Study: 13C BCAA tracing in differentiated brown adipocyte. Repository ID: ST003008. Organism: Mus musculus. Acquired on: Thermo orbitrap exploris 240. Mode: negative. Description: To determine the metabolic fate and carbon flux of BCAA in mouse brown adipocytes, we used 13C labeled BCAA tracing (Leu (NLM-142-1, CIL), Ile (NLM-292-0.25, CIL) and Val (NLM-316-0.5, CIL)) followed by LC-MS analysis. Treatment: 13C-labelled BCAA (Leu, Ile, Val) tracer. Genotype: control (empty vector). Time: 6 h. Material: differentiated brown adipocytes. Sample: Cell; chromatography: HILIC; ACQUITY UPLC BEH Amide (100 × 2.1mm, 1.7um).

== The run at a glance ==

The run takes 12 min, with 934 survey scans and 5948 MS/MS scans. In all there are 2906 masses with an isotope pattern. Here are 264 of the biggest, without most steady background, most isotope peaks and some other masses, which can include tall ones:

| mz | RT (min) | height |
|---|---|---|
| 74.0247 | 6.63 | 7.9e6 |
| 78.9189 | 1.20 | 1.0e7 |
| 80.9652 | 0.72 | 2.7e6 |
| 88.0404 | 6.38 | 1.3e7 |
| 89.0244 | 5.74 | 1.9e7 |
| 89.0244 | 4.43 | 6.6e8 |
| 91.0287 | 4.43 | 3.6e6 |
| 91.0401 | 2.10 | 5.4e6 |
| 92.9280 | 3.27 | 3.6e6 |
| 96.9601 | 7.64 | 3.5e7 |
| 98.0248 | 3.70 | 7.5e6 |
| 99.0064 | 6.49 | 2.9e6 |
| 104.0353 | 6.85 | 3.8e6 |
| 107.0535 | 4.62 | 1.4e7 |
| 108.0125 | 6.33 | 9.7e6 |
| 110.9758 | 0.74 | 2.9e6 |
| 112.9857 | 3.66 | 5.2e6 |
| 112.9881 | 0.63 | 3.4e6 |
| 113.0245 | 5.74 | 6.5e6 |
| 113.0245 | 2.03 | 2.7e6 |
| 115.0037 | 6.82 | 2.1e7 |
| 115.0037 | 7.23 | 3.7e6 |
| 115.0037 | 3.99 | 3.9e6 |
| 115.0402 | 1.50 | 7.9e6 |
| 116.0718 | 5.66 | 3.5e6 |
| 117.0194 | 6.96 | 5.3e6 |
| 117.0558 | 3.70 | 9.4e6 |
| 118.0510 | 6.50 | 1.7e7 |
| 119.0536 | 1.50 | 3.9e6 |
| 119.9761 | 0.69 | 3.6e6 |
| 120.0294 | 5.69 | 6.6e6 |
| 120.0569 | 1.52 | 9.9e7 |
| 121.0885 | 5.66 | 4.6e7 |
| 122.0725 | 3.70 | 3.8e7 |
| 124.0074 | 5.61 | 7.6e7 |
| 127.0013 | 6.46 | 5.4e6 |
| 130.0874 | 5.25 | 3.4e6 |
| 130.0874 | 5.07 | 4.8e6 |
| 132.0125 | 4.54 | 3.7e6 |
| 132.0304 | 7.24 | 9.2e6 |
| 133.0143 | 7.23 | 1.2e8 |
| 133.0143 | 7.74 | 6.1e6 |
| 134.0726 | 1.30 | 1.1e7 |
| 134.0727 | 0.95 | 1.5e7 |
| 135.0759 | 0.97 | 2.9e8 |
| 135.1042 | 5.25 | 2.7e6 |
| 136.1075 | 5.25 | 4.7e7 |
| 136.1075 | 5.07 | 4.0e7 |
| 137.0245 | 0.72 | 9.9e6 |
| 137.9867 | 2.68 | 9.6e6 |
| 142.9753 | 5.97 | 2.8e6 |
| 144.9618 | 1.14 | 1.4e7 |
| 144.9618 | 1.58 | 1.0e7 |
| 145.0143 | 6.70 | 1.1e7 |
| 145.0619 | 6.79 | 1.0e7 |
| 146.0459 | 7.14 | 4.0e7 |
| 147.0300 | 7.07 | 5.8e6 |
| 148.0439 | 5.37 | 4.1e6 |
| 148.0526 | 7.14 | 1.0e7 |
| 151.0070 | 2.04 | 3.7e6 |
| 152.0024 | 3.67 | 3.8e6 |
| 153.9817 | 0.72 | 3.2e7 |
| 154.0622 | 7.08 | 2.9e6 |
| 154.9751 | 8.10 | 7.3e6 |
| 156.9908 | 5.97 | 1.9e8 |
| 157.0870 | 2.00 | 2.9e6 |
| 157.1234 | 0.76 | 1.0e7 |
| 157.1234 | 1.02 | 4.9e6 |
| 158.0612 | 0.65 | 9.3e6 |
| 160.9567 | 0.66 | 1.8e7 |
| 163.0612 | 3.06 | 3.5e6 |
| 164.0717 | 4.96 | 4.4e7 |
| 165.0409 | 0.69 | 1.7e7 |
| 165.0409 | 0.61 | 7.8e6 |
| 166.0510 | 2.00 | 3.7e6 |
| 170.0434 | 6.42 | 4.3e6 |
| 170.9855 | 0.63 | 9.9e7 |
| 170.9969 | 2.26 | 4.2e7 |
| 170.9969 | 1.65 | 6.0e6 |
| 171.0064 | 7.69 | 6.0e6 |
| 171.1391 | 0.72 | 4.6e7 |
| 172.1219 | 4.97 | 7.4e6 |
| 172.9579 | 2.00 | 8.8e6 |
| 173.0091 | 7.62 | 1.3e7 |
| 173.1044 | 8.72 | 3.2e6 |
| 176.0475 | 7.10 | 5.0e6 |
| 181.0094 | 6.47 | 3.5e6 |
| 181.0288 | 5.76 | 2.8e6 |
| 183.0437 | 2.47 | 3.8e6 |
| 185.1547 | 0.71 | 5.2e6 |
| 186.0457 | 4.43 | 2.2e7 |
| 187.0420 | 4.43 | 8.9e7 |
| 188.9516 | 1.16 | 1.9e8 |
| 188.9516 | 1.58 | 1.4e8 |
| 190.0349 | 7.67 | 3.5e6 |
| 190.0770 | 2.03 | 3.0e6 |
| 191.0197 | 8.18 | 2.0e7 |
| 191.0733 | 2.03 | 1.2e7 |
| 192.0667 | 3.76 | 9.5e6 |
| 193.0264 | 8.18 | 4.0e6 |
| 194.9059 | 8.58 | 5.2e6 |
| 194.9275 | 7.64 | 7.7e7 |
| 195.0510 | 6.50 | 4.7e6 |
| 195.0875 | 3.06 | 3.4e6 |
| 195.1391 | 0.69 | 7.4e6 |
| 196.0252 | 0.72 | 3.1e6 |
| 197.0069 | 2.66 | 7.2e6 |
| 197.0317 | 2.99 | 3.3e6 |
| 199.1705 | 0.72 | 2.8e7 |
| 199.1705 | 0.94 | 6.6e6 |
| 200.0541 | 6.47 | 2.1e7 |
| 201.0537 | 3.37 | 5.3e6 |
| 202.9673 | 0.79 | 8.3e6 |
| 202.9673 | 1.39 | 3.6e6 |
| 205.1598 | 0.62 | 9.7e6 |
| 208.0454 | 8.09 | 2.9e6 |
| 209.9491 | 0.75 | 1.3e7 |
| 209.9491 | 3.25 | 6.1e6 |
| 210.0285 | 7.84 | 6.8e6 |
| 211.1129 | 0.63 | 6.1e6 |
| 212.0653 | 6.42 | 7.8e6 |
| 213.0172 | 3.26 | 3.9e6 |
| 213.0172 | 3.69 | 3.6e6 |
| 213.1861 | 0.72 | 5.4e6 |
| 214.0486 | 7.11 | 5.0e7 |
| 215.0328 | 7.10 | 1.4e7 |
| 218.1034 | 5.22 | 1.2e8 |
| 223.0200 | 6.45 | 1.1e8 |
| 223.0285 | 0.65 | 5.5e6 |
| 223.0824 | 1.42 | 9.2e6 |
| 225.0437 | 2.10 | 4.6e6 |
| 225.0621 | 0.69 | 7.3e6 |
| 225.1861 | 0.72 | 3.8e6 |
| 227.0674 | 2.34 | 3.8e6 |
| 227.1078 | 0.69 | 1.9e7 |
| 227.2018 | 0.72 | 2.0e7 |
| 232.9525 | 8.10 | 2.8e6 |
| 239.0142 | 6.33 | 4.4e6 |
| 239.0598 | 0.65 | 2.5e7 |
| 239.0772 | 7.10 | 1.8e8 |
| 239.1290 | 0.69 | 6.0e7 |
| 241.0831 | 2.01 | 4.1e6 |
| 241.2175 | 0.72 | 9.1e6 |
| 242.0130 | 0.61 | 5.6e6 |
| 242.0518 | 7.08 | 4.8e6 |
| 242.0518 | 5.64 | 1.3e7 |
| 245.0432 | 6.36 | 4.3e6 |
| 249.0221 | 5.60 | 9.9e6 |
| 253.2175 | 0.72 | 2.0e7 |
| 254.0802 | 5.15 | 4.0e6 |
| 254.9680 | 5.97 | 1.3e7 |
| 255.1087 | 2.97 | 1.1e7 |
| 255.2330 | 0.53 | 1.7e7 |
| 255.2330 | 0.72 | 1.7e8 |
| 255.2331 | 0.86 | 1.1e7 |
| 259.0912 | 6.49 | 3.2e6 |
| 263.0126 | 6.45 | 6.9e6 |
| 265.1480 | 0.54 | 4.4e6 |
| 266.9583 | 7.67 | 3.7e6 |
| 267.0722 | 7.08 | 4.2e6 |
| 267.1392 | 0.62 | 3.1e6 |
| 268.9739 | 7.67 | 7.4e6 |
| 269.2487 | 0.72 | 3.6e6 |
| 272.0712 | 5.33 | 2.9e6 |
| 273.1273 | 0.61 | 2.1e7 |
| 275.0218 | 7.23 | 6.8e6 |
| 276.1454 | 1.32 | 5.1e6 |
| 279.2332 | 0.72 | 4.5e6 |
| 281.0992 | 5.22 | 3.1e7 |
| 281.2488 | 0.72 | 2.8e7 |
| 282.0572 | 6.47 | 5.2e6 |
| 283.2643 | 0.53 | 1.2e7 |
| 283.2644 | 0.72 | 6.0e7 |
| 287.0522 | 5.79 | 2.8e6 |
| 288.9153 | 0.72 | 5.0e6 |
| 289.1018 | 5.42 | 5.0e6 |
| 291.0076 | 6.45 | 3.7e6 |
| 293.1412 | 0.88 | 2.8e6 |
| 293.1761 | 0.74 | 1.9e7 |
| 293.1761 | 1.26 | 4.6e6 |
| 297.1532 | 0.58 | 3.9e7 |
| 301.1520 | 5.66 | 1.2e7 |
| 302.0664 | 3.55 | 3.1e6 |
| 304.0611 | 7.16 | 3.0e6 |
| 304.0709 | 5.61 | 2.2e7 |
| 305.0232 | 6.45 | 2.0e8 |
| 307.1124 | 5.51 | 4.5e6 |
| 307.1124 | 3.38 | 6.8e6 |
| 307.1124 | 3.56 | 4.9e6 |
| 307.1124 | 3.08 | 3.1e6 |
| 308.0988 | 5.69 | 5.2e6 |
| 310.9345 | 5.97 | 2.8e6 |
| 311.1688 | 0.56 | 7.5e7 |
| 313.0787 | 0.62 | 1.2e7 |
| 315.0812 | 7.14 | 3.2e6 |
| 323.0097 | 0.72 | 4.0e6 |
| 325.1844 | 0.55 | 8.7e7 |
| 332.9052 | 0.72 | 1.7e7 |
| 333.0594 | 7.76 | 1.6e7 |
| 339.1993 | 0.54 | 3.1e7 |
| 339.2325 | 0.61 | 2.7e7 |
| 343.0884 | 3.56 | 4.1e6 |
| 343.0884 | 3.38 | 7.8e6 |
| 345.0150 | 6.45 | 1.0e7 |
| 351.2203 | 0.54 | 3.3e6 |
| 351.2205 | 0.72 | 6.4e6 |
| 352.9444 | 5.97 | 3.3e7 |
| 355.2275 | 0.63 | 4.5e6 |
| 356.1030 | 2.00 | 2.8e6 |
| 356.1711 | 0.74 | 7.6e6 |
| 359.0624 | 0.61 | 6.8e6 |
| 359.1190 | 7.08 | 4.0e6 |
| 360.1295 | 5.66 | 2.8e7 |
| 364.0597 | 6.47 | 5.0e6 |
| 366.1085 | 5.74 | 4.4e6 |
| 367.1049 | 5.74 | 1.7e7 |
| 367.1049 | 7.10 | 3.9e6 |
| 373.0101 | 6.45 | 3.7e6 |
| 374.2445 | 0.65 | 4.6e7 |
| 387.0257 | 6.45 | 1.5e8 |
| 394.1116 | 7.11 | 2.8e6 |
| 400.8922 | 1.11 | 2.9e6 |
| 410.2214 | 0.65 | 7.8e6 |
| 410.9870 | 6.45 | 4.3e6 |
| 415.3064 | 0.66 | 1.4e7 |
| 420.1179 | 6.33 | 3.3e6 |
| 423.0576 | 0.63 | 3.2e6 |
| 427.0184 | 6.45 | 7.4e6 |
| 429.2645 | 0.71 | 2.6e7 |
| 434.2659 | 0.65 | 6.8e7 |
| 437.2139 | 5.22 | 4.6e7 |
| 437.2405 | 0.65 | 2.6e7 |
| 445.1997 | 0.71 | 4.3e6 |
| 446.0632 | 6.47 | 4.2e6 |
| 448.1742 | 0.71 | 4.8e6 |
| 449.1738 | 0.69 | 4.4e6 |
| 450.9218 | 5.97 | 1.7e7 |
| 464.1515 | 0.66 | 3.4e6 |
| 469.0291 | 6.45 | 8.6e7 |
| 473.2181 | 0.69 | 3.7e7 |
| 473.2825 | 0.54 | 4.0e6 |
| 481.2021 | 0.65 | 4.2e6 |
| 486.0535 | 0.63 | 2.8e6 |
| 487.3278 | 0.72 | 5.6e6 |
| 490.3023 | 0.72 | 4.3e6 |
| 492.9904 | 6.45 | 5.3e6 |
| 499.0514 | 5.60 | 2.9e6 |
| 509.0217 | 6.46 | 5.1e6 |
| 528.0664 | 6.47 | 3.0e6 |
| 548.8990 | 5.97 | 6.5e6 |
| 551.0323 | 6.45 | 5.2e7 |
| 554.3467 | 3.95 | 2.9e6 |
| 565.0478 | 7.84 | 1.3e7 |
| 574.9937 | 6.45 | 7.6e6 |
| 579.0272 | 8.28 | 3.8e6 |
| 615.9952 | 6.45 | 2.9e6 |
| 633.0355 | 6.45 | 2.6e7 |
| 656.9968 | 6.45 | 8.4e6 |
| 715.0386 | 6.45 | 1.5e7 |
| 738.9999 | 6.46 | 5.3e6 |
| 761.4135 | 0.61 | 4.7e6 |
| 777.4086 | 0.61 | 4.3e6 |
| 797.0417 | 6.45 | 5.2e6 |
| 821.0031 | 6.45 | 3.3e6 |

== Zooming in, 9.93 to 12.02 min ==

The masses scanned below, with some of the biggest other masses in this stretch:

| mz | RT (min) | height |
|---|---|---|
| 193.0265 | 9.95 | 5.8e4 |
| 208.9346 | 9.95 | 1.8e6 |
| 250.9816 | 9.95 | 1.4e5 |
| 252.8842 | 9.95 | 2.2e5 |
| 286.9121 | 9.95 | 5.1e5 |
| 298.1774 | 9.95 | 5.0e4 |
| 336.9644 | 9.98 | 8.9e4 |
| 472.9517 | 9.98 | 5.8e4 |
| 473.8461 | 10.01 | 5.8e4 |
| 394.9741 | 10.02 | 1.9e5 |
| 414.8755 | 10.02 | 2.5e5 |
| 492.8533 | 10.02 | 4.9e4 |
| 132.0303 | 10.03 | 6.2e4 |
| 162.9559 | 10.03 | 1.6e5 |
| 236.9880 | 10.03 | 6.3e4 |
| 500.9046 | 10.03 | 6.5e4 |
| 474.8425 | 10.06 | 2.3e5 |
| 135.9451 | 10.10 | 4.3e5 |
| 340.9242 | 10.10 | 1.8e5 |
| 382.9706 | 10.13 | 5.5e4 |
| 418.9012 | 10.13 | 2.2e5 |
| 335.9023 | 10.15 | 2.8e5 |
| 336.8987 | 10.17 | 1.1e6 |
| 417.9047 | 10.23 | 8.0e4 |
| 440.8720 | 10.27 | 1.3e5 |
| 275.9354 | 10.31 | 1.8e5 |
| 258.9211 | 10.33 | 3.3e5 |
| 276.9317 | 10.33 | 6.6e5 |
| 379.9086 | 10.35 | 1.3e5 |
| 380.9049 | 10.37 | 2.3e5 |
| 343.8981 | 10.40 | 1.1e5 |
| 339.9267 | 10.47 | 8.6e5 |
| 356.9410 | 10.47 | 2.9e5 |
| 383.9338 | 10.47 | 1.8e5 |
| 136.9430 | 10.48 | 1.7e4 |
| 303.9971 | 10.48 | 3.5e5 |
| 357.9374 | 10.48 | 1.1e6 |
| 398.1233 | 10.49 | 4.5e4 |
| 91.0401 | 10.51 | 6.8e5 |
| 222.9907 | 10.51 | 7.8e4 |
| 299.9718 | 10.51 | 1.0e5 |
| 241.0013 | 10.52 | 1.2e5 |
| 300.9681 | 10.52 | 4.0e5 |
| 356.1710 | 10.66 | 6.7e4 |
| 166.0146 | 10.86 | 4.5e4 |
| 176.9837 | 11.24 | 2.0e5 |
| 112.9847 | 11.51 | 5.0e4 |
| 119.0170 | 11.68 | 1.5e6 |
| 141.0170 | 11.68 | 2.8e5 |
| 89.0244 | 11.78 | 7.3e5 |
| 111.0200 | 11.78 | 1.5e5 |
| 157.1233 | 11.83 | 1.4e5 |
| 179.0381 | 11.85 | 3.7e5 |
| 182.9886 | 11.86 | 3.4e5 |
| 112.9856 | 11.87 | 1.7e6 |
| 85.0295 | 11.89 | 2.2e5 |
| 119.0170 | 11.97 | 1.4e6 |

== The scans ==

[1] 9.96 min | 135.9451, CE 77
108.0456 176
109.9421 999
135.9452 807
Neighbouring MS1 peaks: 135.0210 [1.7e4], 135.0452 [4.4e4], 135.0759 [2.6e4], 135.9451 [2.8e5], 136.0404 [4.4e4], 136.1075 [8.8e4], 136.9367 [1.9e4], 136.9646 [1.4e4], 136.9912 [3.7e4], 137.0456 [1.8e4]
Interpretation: Likely inorganic or metal-containing ion. This scan alone may not settle the call. (p = 0.78)

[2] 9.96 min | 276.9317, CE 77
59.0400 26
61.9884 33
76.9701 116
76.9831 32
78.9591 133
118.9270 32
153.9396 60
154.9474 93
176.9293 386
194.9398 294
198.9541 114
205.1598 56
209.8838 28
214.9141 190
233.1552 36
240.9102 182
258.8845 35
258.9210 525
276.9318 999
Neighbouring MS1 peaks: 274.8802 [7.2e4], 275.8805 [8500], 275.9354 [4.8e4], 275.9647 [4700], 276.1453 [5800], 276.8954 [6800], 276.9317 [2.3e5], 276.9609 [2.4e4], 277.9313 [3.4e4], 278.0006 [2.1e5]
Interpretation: Likely inorganic or metal-containing ion. (p = 0.80)

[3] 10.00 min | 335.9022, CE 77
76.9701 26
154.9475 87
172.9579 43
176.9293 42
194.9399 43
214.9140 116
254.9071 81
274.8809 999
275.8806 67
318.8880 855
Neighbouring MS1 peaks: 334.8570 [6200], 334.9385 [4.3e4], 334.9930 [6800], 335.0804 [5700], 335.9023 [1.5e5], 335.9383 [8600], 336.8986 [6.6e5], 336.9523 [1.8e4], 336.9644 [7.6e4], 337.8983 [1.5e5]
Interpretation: Likely inorganic or metal-containing ion. (p = 0.80)

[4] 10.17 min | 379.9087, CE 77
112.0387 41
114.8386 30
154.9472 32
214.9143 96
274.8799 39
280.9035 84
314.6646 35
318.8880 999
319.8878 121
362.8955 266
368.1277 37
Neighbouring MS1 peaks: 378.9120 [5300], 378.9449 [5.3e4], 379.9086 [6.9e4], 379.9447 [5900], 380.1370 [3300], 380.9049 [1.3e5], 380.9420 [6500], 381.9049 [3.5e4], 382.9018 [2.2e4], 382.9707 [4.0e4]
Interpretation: Likely inorganic or metal-containing ion. (p = 0.80)

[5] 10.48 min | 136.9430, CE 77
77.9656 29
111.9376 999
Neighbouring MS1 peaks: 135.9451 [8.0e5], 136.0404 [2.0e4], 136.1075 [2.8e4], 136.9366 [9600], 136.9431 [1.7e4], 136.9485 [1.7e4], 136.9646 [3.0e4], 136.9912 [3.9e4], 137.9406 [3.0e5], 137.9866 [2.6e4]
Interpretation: Likely inorganic or metal-containing ion. (p = 0.80) The spectrum may be mixed.

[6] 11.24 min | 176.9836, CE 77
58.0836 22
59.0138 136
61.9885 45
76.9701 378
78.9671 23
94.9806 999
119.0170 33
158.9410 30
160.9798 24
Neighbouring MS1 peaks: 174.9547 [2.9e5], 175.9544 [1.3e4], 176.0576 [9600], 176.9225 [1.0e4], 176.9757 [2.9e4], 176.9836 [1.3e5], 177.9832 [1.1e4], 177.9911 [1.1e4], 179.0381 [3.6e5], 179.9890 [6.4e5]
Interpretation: Likely inorganic or metal-containing ion. (p = 0.80)

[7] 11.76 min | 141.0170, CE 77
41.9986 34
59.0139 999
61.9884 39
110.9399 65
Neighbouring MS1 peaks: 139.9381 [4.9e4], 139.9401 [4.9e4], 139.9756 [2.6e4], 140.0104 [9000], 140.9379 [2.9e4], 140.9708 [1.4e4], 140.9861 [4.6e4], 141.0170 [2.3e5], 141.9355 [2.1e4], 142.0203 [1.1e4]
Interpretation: Composition C4H6NaO4-; not identified further. This ion alone may not settle the call. (p = 0.95).
Peak assignments:
59.0139 = C2H3O2- (C2H3NaO2 lost)

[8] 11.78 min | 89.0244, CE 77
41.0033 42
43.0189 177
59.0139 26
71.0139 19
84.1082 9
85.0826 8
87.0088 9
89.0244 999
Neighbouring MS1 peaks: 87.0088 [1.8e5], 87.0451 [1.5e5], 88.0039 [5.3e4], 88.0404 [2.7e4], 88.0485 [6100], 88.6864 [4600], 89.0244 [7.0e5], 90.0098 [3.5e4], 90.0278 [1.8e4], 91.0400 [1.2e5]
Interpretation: Composition C3H5O3-; not identified further. (p = 1.00).
Peak assignments:
89.0244 = C3H5O3- precursor
71.0139 = C3H3O2- (H2O lost)
59.0139 = C2H3O2- (CH2O lost)
43.0189 = C2H3O- (CH2O2 lost)
41.0033 = C2HO- (CH4O2 lost)

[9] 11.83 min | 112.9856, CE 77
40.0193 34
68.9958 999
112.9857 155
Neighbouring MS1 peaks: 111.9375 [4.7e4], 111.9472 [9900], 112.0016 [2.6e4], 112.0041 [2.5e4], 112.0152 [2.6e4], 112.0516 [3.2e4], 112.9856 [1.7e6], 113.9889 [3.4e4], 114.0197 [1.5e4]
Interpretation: Composition C2F3O2-; not identified further. Possibly formed in the source. (p = 1.00).
Peak assignments:
112.9857 = C2F3O2- precursor
68.9958 = CF3- (CO2 lost)

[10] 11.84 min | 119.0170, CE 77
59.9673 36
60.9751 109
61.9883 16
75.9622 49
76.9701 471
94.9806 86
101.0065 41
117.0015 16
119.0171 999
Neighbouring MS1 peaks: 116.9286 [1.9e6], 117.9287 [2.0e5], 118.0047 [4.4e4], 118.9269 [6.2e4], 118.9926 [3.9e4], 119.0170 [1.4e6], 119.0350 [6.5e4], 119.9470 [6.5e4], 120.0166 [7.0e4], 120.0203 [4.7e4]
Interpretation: Best ion formula, uncertain: C4H7O2S-. (p = 0.51).
Peak assignments:
119.0171 = C4H7O2S- precursor
101.0065 = C4H5OS- (H2O lost)
76.9701 = CHO2S- (C3H6 lost)
60.9751 = CHOS- (C3H6O lost)

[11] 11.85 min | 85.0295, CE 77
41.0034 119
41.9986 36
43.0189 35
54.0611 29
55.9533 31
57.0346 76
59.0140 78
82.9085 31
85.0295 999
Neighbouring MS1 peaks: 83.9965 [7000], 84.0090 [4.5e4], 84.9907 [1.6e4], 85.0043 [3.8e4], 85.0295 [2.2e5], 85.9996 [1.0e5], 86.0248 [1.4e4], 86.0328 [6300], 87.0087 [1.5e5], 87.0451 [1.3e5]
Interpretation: C4H5O2-; most likely C4H6O2 as [M-H]-. No structure assigned. (p = 0.96).
Peak assignments:
85.0295 = C4H5O2- precursor
59.0140 = C2H3O2- (C2H2 lost)
57.0346 = C3H5O- (CO lost)
43.0189 = C2H3O- (C2H2O lost)
41.0034 = C2HO- (C2H4O lost)

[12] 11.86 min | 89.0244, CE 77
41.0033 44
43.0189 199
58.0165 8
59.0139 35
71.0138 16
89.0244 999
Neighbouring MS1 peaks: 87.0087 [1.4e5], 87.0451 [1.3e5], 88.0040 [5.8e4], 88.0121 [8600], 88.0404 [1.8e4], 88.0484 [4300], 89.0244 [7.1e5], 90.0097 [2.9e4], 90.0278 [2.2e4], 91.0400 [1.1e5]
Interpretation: Composition C3H5O3-; not identified further. (p = 1.00).
Peak assignments:
89.0244 = C3H5O3- precursor
71.0138 = C3H3O2- (H2O lost)
59.0139 = C2H3O2- (CH2O lost)
43.0189 = C2H3O- (CH2O2 lost)
41.0033 = C2HO- (CH4O2 lost)

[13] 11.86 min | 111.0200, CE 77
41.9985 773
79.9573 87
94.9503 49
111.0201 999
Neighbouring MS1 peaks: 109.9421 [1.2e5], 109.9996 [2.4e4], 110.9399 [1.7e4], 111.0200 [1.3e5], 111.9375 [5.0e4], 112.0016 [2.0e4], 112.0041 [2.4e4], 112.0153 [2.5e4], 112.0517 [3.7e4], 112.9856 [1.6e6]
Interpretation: Composition C4H3N2O2-; not identified further. (p = 1.00).
Peak assignments:
111.0201 = C4H3N2O2- precursor
41.9985 = CNO- (C3H3NO lost)
Ranked candidates for C4H4N2O2 [M-H]-:
Uracil, O=c1cc[nH]c(=O)[nH]1, p=16%
none of these, p=84%

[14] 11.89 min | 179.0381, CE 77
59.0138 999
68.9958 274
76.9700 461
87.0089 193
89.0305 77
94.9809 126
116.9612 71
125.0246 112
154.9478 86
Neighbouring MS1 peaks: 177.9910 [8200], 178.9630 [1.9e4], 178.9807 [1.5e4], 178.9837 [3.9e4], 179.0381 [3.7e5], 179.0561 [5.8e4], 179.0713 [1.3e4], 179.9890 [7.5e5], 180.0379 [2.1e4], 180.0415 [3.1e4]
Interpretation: C6H11O4S- fits the precursor's mass; [M-H]- of C6H12O4S. Structure not assigned.
Peak assignments:
125.0246 = C6H5O3-
94.9809 = CH3O3S- (C5H8O lost)
87.0089 = C3H3O3- (C3H8OS lost)
76.9700 = CHO2S-
59.0138 = C2H3O2-

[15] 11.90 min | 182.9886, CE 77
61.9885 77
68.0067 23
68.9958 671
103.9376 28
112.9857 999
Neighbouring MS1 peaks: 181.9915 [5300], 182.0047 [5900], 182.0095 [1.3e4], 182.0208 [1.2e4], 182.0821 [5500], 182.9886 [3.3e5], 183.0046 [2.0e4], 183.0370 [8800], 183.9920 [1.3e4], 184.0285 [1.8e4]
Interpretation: Composition C3HF6O2-; not identified further. (p = 0.99). Class: Organooxygen compounds.
Peak assignments:
112.9857 = C2F3O2- (CHF3 lost)
68.9958 = CF3-

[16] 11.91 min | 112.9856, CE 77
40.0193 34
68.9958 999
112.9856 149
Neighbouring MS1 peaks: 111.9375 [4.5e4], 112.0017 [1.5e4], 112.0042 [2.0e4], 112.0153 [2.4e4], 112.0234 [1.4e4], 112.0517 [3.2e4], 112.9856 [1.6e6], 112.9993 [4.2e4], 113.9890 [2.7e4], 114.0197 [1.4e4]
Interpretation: Composition C2F3O2-; not identified further. Possibly formed in the source. (p = 1.00).
Peak assignments:
112.9856 = C2F3O2- precursor
68.9958 = CF3- (CO2 lost)

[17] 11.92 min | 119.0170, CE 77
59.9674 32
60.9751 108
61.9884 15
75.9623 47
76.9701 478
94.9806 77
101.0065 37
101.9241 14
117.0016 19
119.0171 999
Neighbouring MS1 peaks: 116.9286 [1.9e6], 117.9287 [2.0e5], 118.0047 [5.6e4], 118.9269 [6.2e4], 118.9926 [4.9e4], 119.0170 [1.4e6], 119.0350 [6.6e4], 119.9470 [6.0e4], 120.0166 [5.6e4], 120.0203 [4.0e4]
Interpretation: Best ion formula, uncertain: C4H7O2S-. (p = 0.51).
Peak assignments:
119.0171 = C4H7O2S- precursor
101.0065 = C4H5OS- (H2O lost)
76.9701 = CHO2S- (C3H6 lost)
60.9751 = CHOS- (C3H6O lost)

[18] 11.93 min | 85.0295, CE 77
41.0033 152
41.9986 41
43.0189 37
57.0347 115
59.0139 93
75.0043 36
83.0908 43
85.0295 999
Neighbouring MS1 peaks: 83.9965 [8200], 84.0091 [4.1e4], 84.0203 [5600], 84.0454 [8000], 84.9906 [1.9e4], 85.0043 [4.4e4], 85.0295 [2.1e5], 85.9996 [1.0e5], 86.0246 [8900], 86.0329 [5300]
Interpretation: Composition C4H5O2-; not identified further. (p = 1.00).
Peak assignments:
85.0295 = C4H5O2- precursor
59.0139 = C2H3O2- (C2H2 lost)
57.0347 = C3H5O- (CO lost)
43.0189 = C2H3O- (C2H2O lost)
41.0033 = C2HO- (C2H4O lost)

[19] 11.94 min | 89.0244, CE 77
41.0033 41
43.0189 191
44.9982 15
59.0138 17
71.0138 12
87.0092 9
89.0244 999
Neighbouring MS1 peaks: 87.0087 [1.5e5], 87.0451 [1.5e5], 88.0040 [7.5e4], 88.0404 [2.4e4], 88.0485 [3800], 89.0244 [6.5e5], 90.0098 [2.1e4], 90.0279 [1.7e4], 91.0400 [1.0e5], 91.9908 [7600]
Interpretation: Composition C3H5O3-; not identified further. (p = 1.00).
Peak assignments:
89.0244 = C3H5O3- precursor
71.0138 = C3H3O2- (H2O lost)
59.0138 = C2H3O2- (CH2O lost)
44.9982 = CHO2- (C2H4O lost)
43.0189 = C2H3O- (CH2O2 lost)
41.0033 = C2HO- (CH4O2 lost)

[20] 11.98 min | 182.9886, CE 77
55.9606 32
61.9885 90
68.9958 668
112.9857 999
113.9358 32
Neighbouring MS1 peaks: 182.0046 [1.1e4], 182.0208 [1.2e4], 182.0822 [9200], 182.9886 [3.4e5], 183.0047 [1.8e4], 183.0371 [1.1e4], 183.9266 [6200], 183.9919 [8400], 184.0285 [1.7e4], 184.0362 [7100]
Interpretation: Composition C3HF6O2-; not identified further. (p = 0.99).
Peak assignments:
112.9857 = C2F3O2- (CHF3 lost)
68.9958 = CF3-

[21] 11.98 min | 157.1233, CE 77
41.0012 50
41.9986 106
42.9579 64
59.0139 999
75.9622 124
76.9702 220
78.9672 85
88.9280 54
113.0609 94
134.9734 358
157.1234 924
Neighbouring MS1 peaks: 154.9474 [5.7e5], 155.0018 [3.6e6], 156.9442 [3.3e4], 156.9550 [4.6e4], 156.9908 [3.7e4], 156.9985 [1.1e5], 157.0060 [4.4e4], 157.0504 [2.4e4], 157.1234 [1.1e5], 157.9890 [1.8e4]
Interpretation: C9H17O2-; most likely C9H18O2 as [M-H]-. No structure assigned. (p = 0.98).
Peak assignments:
157.1234 = C9H17O2- precursor
113.0609 = C6H9O2- (C3H8 lost)
59.0139 = C2H3O2- (C7H14 lost)
Ranked candidates for C9H18O2 [M-H]-:
Heptyl acetate, CCCCCCCOC(C)=O, p=35%
none of these, p=65%

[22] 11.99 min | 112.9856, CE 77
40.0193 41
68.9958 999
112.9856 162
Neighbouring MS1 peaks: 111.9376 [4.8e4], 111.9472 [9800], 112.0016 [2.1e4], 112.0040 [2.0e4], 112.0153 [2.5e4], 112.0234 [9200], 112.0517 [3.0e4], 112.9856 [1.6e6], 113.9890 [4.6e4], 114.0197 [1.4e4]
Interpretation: Composition C2F3O2-; not identified further. Possibly formed in the source. (p = 1.00).
Peak assignments:
112.9856 = C2F3O2- precursor
68.9958 = CF3- (CO2 lost)

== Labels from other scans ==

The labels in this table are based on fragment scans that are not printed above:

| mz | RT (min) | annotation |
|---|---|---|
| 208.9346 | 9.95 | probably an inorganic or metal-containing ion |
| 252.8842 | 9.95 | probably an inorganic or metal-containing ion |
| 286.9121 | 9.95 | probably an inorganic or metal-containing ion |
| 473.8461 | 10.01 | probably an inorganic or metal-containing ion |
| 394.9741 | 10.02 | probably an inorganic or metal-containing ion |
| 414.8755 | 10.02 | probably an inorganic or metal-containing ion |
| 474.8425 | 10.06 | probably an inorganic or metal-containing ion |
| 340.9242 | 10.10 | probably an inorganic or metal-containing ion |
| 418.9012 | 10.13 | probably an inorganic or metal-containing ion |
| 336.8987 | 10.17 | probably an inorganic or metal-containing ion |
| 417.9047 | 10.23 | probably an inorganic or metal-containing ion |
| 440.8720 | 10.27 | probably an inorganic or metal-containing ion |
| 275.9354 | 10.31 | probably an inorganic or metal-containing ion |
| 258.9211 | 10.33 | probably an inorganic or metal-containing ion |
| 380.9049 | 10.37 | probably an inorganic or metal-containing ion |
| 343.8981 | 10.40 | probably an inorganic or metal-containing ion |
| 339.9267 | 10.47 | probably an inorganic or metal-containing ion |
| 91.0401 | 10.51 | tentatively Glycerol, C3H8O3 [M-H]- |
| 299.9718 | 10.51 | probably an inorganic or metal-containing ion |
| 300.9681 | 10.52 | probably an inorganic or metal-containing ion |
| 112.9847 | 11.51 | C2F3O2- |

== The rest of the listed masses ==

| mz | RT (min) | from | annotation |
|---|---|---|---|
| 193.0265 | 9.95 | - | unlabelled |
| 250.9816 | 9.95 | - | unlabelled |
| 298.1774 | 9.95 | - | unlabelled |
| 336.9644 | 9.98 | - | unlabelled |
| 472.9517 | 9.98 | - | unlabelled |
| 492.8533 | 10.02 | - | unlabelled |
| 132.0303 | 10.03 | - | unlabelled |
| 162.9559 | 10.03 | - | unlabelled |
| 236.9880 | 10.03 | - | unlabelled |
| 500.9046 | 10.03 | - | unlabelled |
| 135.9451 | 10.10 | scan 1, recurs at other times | probably an inorganic or metal-containing ion (perhaps background, or a peak's tail) |
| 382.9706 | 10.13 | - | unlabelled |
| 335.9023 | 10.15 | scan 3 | probably an inorganic or metal-containing ion |
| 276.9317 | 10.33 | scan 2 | probably an inorganic or metal-containing ion |
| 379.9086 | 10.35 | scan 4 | probably an inorganic or metal-containing ion |
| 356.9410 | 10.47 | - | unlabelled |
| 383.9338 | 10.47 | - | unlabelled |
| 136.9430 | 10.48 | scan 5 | probably an inorganic or metal-containing ion |
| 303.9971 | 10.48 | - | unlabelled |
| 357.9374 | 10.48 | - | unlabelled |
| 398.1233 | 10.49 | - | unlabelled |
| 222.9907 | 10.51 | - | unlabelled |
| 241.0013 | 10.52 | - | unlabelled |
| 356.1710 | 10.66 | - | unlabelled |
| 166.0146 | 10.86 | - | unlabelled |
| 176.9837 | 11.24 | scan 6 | probably an inorganic or metal-containing ion |
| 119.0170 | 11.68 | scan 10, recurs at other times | tentatively C4H7O2S- (perhaps background, or a peak's tail) |
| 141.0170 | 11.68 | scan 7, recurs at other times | probably C4H6NaO4- (perhaps background, or a peak's tail) |
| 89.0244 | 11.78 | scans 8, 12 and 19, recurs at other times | C3H5O3- (perhaps background, or a peak's tail) |
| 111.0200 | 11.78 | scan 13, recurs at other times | C4H3N2O2- (perhaps background, or a peak's tail) |
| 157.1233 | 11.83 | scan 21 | probably C9H18O2 [M-H]- |
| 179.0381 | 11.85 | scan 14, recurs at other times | probably C6H12O4S [M-H]- (perhaps background, or a peak's tail) |
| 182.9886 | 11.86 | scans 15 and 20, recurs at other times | C3HF6O2- (perhaps background, or a peak's tail) |
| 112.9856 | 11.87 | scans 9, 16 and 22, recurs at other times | C2F3O2- (perhaps background, or a peak's tail) |
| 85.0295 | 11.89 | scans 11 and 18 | probably C4H6O2 [M-H]- |
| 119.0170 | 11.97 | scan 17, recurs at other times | tentatively C4H7O2S- (perhaps background, or a peak's tail) |